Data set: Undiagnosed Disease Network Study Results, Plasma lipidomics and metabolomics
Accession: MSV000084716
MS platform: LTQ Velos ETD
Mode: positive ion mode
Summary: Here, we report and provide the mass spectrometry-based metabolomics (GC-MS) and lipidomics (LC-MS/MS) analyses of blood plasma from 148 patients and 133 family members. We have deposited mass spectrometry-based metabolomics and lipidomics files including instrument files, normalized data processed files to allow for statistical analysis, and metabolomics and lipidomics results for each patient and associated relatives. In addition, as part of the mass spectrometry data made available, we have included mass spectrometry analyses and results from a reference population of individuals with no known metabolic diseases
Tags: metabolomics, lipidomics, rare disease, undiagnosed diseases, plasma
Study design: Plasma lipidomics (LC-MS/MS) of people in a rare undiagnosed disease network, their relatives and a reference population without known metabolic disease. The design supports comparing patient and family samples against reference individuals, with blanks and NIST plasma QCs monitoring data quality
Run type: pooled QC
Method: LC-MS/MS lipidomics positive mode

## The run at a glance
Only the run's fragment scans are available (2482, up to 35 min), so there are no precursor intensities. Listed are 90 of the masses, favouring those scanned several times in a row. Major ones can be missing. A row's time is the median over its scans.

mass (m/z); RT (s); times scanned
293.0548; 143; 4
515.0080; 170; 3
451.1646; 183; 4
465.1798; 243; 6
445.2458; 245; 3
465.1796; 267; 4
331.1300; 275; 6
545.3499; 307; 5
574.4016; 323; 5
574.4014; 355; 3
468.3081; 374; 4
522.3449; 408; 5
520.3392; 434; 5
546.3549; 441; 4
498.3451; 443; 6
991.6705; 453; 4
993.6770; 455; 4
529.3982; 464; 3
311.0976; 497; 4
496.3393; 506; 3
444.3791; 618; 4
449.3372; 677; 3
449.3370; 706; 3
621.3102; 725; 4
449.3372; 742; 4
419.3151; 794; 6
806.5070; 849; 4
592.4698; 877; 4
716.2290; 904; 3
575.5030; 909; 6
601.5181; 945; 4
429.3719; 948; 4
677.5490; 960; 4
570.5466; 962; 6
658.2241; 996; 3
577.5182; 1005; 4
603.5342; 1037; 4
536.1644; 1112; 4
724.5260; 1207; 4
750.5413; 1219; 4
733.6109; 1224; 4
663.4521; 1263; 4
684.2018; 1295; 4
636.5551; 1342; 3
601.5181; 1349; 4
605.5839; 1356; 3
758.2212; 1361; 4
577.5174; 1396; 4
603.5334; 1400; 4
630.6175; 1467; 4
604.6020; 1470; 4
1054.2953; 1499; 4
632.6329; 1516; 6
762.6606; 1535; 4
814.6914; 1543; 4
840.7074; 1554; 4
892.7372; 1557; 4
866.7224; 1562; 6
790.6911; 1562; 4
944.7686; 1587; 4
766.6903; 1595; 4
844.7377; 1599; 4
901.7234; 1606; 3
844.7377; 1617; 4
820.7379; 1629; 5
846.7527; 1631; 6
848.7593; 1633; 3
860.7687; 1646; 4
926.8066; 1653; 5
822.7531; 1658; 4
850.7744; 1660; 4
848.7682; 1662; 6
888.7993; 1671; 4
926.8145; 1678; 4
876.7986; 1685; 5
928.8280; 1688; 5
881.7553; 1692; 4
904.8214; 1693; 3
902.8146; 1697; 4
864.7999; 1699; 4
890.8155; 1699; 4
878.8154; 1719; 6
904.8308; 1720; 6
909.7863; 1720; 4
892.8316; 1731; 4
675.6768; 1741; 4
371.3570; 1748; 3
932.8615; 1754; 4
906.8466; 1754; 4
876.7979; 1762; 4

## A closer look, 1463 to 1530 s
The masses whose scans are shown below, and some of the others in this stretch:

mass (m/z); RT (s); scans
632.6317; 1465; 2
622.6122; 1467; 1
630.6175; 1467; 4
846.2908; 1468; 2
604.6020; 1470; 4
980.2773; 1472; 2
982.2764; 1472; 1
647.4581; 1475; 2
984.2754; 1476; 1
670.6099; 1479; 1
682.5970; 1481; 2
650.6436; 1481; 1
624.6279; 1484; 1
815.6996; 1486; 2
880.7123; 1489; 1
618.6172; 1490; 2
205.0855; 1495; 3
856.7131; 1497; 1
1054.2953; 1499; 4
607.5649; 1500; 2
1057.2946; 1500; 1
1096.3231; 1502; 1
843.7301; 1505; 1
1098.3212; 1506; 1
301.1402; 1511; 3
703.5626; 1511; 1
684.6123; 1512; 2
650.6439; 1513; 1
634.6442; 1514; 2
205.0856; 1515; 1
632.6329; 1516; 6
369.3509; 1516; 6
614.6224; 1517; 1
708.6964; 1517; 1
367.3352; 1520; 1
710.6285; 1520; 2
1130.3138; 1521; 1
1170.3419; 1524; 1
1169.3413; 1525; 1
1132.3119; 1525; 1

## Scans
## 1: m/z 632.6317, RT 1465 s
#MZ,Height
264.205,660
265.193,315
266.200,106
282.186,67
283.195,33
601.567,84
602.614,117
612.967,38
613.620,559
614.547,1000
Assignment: Composition C42H82NO2+; not identified further. A better scan would help confirm this. Some main peaks are unassigned, so the spectrum may be mixed.

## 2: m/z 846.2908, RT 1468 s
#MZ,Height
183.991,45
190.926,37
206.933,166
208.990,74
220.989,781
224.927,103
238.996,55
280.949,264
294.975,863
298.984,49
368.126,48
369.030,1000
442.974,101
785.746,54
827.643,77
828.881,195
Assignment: Likely siloxane background ion. A better scan would help confirm this. (p = 0.93)

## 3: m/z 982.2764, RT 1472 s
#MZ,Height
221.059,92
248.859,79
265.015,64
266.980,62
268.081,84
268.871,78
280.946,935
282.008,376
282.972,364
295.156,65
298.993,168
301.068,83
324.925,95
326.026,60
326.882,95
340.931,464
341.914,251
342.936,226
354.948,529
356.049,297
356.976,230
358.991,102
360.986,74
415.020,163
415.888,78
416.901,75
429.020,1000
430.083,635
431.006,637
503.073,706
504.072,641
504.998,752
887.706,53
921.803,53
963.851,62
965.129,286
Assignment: Best ion formula, uncertain: C43H52NO25+. A better scan would help confirm this. (p = 0.65).
Peak formulas, by exact mass:
- 430.083: C13H20NO15+
- 282.008: C7H8NO11+
- 268.081: C12H14NO6+
- 221.059: C15H9O2+

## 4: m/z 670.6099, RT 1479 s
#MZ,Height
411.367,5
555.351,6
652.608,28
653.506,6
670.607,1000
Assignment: Likely inorganic or metal-containing ion. (p = 0.65)

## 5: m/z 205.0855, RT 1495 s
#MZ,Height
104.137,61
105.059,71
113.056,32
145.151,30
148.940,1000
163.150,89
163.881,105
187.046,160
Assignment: Best ion formula, uncertain: C12H13O3+. A better scan would help confirm this. Some main peaks are unassigned, so the spectrum may be mixed.

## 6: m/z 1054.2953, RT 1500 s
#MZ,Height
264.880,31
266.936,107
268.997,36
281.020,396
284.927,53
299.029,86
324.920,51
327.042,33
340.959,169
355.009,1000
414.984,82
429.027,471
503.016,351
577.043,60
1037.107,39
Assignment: Likely siloxane background ion. A better scan would help confirm this. (p = 0.93)

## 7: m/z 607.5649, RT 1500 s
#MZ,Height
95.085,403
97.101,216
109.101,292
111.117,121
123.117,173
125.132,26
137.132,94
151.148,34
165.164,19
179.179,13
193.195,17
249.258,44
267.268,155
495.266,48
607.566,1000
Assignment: Composition C39H75O4+; not identified further. (p = 1.00). Likely class: Glycerolipids.
Peak formulas, by exact mass:
- 607.566: C39H75O4+ precursor
- 267.268: C18H35O+
- 249.258: C18H33+
- 193.195: C14H25+
- 165.164: C12H21+
- 151.148: C11H19+
- 137.132: C10H17+
- 125.132: C9H17+
- 123.117: C9H15+
- 111.117: C8H15+
- 109.101: C8H13+
- 97.101: C7H13+
- 95.085: C7H11+

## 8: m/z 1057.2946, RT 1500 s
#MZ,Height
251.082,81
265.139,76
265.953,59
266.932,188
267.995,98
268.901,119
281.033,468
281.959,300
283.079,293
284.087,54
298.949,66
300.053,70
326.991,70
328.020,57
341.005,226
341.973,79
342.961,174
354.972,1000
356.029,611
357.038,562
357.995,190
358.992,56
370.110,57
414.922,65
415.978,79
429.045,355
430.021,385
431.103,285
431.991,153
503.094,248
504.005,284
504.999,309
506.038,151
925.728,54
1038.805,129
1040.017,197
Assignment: Likely siloxane background ion. A better scan would help confirm this. (p = 0.93)

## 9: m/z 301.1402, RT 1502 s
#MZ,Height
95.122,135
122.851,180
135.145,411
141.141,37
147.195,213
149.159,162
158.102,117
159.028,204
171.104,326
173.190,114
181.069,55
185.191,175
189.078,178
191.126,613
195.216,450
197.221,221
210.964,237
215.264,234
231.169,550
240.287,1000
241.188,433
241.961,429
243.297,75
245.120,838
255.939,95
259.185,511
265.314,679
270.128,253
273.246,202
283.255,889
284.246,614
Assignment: Best ion formula, uncertain: C16H22NaO4+.

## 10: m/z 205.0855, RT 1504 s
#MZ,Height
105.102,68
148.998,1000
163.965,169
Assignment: Best ion formula, uncertain: C12H13O3+. A better scan would help confirm this. Some main peaks are unassigned, so the spectrum may be mixed.

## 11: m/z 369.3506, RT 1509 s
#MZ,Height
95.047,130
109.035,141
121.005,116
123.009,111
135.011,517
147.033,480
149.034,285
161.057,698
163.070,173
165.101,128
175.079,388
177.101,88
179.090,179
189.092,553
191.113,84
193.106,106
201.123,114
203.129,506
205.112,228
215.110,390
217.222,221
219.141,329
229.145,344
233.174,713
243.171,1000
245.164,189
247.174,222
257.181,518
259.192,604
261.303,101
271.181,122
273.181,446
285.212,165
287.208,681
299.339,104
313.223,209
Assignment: Composition C27H45+; not identified further. A better scan would help confirm this. Some main peaks are unassigned, so the spectrum may be mixed.

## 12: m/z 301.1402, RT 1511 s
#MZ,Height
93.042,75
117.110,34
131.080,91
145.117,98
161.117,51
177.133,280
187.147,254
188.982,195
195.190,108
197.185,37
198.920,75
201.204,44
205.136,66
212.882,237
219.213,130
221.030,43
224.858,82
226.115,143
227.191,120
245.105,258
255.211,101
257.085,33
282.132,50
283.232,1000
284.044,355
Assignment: Best ion formula, uncertain: C16H22NaO4+. A better scan would help confirm this.

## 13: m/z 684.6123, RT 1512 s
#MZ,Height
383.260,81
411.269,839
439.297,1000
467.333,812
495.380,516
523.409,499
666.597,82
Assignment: Best ion formula, uncertain: C41H82NO6+. Some main peaks are unassigned, so the spectrum may be mixed.

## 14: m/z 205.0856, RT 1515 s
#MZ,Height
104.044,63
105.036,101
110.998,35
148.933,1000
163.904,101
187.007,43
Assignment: Composition C12H13O3+; not identified further. A better scan would help confirm this. Some main peaks are unassigned, so the spectrum may be mixed.

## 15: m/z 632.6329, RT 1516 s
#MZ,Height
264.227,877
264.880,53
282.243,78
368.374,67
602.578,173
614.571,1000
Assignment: Best ion formula, uncertain: C42H82NO2+. A better scan would help confirm this. Some main peaks are unassigned, so the spectrum may be mixed.

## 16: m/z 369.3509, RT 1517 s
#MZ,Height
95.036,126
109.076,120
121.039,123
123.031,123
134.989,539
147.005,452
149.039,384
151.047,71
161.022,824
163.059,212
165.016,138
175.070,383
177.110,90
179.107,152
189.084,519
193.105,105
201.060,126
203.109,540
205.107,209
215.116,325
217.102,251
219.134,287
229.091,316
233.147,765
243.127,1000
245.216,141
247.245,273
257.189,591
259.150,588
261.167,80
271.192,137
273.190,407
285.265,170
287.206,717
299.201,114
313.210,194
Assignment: Composition C27H45+; not identified further. A better scan would help confirm this. Some main peaks are unassigned, so the spectrum may be mixed.

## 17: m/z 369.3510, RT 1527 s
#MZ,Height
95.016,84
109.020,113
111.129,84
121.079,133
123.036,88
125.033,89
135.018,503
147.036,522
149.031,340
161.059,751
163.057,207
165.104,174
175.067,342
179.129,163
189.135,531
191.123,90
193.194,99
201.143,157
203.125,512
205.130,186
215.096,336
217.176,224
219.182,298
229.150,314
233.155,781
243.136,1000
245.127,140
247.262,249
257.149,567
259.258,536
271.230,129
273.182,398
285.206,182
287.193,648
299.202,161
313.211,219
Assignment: Composition C27H45+; not identified further. A better scan would help confirm this. Some main peaks are unassigned, so the spectrum may be mixed.

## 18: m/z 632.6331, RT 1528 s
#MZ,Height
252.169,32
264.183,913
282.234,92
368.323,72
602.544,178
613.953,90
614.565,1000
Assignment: Best ion formula, uncertain: C42H82NO2+. This ion alone may not settle the call. Some main peaks are unassigned, so the spectrum may be mixed.

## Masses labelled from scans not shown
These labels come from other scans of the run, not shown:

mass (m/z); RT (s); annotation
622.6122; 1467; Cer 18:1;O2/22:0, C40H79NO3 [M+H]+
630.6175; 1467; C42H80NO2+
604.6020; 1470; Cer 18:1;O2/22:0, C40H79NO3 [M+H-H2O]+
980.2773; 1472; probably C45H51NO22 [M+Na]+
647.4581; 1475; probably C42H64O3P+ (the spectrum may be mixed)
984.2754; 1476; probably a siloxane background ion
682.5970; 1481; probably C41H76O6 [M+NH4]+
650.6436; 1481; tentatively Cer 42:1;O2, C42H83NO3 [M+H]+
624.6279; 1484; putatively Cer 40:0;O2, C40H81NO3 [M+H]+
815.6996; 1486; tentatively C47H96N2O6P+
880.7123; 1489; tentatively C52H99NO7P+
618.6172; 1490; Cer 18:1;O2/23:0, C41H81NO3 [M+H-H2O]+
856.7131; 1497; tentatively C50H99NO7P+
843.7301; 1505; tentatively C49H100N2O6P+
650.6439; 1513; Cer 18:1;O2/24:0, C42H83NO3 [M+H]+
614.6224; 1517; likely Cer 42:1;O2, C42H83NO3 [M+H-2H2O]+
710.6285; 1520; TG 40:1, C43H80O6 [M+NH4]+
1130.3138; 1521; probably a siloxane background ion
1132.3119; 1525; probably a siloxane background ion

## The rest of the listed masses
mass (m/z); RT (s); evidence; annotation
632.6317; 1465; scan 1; probably C42H82NO2+ (the spectrum may be mixed)
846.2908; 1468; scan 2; probably a siloxane background ion
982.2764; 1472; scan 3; tentatively C43H52NO25+
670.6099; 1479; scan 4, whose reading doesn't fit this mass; not assigned
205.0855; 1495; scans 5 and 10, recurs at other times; tentatively C12H13O3+ (the spectrum may be mixed) (perhaps background, or a peak's tail)
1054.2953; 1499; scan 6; probably a siloxane background ion
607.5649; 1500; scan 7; C39H75O4+
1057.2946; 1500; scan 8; probably a siloxane background ion
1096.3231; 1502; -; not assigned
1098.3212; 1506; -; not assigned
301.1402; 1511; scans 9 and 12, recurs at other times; tentatively C16H22NaO4+ (perhaps background, or a peak's tail)
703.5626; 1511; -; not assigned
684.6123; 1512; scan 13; tentatively C41H82NO6+ (the spectrum may be mixed)
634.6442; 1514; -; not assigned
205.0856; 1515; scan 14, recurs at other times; probably C12H13O3+ (the spectrum may be mixed) (perhaps background, or a peak's tail)
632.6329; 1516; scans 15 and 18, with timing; probably [M+H-H2O]+ of the molecule that gives 650.6439 (Cer 18:1;O2/24:0)
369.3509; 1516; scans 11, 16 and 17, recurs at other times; probably C27H45+ (the spectrum may be mixed) (perhaps background, or a peak's tail)
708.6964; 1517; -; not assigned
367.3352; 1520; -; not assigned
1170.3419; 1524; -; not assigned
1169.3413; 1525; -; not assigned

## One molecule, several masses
- At 1513 s, 2 masses probably come from one molecule, Cer 18:1;O2/24:0 (C42H83NO3): 650.6439 [M+H]+ and 632.6329 [M+H-H2O]+.